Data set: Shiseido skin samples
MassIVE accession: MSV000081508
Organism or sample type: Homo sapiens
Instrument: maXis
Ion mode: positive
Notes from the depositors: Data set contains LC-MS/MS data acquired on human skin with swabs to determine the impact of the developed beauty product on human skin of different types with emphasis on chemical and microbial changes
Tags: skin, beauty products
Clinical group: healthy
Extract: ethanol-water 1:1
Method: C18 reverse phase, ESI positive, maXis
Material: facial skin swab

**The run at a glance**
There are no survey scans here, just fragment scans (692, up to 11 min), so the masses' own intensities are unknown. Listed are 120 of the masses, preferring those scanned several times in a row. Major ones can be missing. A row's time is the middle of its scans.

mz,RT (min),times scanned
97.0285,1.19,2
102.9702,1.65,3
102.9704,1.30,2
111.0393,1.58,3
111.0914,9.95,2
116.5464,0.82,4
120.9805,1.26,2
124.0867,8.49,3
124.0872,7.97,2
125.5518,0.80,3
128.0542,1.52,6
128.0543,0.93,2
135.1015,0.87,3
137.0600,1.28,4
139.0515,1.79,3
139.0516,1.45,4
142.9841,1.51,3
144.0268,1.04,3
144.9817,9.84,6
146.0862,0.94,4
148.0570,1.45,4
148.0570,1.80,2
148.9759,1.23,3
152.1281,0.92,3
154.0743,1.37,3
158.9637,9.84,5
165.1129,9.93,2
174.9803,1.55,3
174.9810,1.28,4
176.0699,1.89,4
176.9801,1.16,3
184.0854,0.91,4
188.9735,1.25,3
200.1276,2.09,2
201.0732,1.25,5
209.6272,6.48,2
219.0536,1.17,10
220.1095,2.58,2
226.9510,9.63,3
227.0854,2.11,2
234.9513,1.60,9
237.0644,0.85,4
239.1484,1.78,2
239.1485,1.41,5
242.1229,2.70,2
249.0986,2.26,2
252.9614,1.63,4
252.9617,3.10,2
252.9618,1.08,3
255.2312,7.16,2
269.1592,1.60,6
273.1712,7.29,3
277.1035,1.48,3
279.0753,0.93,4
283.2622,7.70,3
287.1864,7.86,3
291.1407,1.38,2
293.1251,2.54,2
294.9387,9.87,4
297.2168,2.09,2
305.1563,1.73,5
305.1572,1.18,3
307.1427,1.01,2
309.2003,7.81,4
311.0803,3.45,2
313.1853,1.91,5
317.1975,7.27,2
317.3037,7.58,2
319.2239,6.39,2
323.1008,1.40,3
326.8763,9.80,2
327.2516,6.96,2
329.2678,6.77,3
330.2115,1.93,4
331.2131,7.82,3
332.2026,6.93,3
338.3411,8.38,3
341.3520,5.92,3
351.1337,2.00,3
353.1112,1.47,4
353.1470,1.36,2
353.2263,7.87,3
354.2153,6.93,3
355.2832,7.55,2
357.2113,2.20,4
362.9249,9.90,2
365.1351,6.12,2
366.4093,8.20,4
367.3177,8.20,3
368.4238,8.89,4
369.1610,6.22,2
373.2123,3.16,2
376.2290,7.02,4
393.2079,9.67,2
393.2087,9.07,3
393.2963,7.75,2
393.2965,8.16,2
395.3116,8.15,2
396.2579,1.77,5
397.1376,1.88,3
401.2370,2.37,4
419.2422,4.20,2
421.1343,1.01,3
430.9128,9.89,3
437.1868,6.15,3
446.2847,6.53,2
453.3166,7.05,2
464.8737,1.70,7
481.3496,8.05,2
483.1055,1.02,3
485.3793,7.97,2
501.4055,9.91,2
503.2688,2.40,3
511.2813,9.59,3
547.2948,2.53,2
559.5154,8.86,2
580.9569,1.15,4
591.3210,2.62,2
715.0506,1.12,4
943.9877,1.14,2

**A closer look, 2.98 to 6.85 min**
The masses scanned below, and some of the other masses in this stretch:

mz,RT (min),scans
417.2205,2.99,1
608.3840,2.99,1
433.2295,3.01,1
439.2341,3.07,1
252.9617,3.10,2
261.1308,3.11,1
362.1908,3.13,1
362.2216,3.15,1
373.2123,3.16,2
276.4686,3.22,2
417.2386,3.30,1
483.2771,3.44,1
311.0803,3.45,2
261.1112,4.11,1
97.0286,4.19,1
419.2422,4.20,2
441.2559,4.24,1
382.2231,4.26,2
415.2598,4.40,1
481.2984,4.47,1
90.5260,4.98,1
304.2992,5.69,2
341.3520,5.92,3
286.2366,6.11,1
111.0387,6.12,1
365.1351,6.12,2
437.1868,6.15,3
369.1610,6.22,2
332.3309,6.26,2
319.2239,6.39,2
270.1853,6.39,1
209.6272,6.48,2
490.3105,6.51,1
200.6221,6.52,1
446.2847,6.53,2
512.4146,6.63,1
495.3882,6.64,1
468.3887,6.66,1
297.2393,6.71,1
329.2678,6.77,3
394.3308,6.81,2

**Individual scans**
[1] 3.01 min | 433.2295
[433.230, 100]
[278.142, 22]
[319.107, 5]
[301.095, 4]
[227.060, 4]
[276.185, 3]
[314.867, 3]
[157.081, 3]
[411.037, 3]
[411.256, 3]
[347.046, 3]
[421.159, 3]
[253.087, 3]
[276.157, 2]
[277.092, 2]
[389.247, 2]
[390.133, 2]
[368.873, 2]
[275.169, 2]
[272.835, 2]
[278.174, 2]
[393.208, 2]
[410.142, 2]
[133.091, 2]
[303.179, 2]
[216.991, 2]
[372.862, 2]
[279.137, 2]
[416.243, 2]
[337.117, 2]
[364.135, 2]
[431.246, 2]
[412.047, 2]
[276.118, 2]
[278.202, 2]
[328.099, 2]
C21H34N2NaO6+; most likely C21H34N2O6 as [M+Na]+. No structure assigned. Another ion of the same compound would help confirm this. Confidence 0.90.
Peaks:
276.118: C13H19NNaO4+
433.230: C21H34N2NaO6+ (precursor)

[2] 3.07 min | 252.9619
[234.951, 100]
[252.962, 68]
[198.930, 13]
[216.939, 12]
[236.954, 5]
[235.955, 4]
Likely inorganic or metal-containing ion. Confidence 0.80.

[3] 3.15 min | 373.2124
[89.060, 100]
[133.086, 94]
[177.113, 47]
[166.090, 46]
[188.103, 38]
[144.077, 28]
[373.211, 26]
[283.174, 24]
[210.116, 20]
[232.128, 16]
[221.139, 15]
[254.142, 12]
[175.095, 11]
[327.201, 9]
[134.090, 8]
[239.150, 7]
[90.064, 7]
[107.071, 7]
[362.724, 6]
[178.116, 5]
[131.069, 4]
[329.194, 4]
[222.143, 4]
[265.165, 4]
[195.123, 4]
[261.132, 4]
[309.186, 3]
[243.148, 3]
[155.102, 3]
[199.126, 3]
Likely magnesium adduct ion: MgC11H33N4O8+. Confidence 0.58.

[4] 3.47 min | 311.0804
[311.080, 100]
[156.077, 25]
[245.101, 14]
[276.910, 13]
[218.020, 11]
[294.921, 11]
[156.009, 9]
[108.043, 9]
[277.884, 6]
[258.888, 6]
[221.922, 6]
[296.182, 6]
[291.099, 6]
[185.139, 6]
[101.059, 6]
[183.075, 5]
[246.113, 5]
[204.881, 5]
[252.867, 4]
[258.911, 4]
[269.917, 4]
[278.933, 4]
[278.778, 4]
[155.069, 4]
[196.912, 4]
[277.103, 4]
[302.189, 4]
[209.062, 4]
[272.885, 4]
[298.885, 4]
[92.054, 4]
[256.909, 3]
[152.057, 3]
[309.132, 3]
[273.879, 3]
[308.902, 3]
[M+H]+ of C12H14N4O4S; best candidate, uncertain: Sulfadimethoxine, COc1cc(NS(=O)(=O)c2ccc(N)cc2)nc(OC)n1.

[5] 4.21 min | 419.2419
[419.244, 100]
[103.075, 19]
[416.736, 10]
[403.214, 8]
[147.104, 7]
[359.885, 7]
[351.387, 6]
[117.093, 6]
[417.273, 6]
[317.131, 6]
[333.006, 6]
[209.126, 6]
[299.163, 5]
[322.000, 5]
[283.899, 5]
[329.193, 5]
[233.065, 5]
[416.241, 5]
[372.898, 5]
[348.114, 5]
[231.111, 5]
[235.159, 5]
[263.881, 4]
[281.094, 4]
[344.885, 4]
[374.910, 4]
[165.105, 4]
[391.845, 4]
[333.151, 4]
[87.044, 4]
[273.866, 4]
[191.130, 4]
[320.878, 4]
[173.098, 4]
Fragments with one fitting formula: 117.093 C6H13O2+, 87.044 C4H7O2+.

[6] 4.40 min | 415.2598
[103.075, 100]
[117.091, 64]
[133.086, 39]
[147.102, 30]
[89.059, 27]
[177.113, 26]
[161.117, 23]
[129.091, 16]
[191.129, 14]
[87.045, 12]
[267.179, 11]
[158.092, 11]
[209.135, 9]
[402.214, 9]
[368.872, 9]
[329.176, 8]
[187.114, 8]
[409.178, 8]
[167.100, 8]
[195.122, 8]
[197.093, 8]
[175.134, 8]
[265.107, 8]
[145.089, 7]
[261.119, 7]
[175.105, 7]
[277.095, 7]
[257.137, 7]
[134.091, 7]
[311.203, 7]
Fragments with one fitting formula: 89.059 C4H9O2+, 87.045 C4H7O2+. Often a marker: 89.059 (polyethylene glycol unit); isomers are possible.

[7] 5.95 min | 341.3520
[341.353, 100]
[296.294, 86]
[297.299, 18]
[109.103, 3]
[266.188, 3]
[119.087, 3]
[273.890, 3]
C21H45N2O+; most likely C21H44N2O as [M+H]+. No structure assigned. Confidence 0.89. Class: Fatty Acyls. This scan alone may not settle the call.
Peaks:
296.294: C19H38NO+
341.353: C21H45N2O+ (precursor)
Structure candidates for C21H44N2O [M+H]+, most likely first:
N-[3-(dimethylamino)propyl]hexadecanamide, CCCCCCCCCCCCCCCC(=O)NCCCN(C)C (0.36)
N-[2-(dimethylamino)ethyl]heptadecanamide, CCCCCCCCCCCCCCCCC(=O)NCCN(C)C (0.04)
not listed (0.60)

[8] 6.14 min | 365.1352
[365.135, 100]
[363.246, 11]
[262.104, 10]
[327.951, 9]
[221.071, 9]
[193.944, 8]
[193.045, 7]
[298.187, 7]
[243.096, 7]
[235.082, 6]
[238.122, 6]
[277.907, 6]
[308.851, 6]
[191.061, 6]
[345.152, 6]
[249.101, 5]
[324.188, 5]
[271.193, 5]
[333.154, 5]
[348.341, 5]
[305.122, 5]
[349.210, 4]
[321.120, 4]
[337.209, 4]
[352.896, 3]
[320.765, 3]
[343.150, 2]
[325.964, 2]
Composition C20H22NaO5+; not identified further. Another ion of the same compound would help confirm this.

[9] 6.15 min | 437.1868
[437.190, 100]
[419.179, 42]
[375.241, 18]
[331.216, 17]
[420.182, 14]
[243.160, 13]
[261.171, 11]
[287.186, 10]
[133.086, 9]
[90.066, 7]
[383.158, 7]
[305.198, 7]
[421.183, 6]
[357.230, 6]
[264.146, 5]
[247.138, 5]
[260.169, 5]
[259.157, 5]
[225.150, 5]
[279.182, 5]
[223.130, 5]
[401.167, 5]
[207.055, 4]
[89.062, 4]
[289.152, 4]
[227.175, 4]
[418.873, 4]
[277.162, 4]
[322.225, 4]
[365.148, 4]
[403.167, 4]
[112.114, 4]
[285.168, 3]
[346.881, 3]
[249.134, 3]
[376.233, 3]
Neutral losses: H2O to 419.179, 2 H2O to 401.167, 3 H2O to 383.158, SO3 to 357.230. Fragments with one fitting formula: 112.114 C7H14N+, 89.062 C4H9O2+.

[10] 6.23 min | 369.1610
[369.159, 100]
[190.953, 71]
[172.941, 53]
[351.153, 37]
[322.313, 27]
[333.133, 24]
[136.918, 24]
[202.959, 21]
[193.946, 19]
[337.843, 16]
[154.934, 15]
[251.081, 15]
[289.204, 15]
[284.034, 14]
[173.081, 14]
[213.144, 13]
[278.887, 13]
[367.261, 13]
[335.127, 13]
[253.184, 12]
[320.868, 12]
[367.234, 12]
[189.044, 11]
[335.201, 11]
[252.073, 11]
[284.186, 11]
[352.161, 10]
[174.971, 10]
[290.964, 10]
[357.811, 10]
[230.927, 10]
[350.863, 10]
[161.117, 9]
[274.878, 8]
Neutral losses: H2O to 351.153, SO3 to 289.204.

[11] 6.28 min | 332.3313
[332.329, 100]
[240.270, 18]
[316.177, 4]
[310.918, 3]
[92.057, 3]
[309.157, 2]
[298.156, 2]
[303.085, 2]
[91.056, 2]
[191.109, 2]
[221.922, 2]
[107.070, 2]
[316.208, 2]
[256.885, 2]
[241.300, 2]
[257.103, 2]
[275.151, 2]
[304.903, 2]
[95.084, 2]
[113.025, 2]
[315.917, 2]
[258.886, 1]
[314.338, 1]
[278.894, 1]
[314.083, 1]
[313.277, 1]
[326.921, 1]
Tentatively Benzyl-dimethyl-tetradecylammonium, CCCCCCCCCCCCCC[N+](C)(C)Cc1ccccc1 or a related isomer (C23H42N, [M]+).

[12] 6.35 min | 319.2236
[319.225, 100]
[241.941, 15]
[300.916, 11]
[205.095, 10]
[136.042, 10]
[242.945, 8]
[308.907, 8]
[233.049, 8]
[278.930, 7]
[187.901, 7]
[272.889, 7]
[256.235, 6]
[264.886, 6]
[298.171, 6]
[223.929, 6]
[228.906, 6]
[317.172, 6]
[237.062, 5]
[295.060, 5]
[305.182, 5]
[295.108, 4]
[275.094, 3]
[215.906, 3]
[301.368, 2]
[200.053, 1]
Best ion formula, uncertain: C18H32NaO3+. Another ion of the same compound would help confirm this.

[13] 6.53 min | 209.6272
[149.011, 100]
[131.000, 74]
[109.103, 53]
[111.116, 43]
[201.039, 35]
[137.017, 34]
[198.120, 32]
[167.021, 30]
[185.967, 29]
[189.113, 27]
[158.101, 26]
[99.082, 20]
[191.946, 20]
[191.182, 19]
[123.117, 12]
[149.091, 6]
No confident match or formula.

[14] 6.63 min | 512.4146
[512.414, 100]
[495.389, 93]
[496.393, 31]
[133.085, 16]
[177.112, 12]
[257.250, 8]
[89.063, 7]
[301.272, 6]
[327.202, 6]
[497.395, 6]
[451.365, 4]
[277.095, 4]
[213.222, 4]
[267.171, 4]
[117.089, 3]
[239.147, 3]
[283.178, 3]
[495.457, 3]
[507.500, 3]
Tentatively Dodecylheptaglycol, CCCCCCCCCCCCOCCOCCOCCOCCOCCOCCOCCO or a related isomer (C26H54O8, [M+NH4]+). Confidence 0.58. Class: Organooxygen compounds.
Peaks:
133.085: C6H13O3+
177.112: C8H17O4+
213.222: C14H29O+
257.250: C16H33O2+
327.202: C14H31O8+
451.365: C24H51O7+
495.389: C26H55O8+
512.414: C26H58NO8+ (precursor)

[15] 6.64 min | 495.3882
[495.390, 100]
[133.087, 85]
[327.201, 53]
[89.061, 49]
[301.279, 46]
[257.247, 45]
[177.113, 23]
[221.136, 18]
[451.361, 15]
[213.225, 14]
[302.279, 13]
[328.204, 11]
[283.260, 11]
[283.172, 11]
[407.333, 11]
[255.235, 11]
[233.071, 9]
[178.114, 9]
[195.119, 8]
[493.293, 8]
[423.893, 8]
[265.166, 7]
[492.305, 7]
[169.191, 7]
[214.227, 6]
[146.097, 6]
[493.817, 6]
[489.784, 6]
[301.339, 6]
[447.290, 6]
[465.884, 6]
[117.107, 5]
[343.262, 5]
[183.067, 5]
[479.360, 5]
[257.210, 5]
Comes out with scan 14, and the two masses fit one molecule, C26H54O8, as [M+NH4]+ there and [M+H]+ here. The ion is then C26H55O8+.
Peaks:
89.061: C4H9O2+
133.087: C6H13O3+
177.113: C8H17O4+
183.067: C9H11O4+
195.119: C15H15+
221.136: C10H21O5+
255.235: C16H31O2+
257.210: C15H29O3+
257.247: C16H33O2+
265.166: C12H25O6+
327.201: C14H31O8+
407.333: C22H47O6+
451.361: C24H51O7+
479.360: C25H51O8+
495.390: C26H55O8+ (precursor)
Structure candidates for C26H54O8 [M+H]+, most likely first:
Dodecylheptaglycol, CCCCCCCCCCCCOCCOCCOCCOCCOCCOCCOCCO (0.48)
not listed (0.52)

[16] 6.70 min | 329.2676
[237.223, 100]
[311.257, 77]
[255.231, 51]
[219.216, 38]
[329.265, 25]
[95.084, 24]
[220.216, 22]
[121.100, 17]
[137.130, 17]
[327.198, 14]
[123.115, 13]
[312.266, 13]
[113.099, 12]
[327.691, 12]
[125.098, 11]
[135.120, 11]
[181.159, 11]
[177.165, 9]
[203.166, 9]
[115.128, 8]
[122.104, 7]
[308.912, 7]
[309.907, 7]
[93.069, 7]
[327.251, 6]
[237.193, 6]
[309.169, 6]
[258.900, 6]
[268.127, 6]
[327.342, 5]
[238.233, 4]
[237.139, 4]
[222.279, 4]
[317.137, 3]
Tentatively the lipid MG 16:1 (C19H36O4, [M+H]+). Confidence 0.58.
Peaks:
93.069: C7H9+
95.084: C7H11+
121.100: C9H13+
123.115: C9H15+
177.165: C13H21+
181.159: C12H21O+
203.166: C11H23O3+
237.223: C16H29O+
255.231: C16H31O2+
311.257: C19H35O3+

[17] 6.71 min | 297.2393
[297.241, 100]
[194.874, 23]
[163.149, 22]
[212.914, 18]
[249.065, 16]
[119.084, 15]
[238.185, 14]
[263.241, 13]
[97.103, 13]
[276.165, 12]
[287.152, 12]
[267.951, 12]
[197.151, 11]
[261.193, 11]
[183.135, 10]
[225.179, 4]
Composition C16H34NaO3+; not identified further. Another ion of the same compound would help confirm this.

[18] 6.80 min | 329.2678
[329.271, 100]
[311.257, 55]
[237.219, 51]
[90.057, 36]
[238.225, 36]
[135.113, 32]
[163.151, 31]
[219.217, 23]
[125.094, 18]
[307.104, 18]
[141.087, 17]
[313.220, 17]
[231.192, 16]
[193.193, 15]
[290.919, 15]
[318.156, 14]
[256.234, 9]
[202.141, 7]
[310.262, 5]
Tentatively the lipid MG 16:1 (C19H36O4, [M+H]+).

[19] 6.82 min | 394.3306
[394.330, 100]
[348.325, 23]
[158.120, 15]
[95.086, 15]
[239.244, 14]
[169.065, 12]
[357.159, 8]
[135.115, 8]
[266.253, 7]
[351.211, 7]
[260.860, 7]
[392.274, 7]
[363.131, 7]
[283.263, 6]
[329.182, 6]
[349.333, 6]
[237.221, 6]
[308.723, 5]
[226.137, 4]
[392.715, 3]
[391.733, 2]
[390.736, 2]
Best ion formula, uncertain: C24H44NO3+. This scan alone may not settle the call.

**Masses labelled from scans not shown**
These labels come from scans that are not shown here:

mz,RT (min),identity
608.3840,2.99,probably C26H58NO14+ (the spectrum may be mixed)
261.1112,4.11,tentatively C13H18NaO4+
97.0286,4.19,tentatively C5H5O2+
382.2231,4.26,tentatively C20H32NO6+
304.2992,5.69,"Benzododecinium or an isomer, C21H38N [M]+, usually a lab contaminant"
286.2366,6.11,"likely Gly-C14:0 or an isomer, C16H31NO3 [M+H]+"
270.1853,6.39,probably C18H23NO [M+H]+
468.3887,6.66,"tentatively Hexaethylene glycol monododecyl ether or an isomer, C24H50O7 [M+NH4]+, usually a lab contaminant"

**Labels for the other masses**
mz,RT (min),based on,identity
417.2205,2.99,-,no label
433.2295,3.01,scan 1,probably C21H34N2O6 [M+Na]+
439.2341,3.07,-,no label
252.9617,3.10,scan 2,probably an inorganic or metal-containing ion
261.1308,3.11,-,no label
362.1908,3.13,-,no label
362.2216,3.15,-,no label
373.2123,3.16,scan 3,probably a magnesium adduct ion
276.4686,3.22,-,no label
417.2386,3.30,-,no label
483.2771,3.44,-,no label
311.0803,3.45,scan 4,"tentatively Sulfadimethoxine, C12H14N4O4S [M+H]+, often an added standard"
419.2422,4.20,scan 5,no label
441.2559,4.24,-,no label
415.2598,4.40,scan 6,no label
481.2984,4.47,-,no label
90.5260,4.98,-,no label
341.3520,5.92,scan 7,probably C21H44N2O [M+H]+
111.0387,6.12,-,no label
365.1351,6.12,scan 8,probably C20H22NaO5+
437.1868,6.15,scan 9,no label
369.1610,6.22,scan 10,no label
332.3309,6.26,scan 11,"tentatively Benzyl-dimethyl-tetradecylammonium or an isomer, C23H42N [M]+, usually a lab contaminant"
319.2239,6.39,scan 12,tentatively C18H32NaO3+
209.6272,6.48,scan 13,no label
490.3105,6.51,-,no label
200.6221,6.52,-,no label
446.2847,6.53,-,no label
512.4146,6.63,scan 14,"tentatively Dodecylheptaglycol or an isomer, C26H54O8 [M+NH4]+, usually a lab contaminant"
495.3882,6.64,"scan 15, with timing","probably [M+H]+ of the molecule that gives 512.4146 (tentatively Dodecylheptaglycol or an isomer), usually a lab contaminant"
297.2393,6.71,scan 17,probably C16H34NaO3+
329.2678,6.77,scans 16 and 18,"tentatively MG 16:1, C19H36O4 [M+H]+"
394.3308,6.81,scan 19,tentatively C24H44NO3+

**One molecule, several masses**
- At 6.63 min, 2 masses probably come from one molecule, tentatively Dodecylheptaglycol or an isomer (C26H54O8), usually a lab contaminant: 512.4146 [M+NH4]+ and 495.3882 [M+H]+.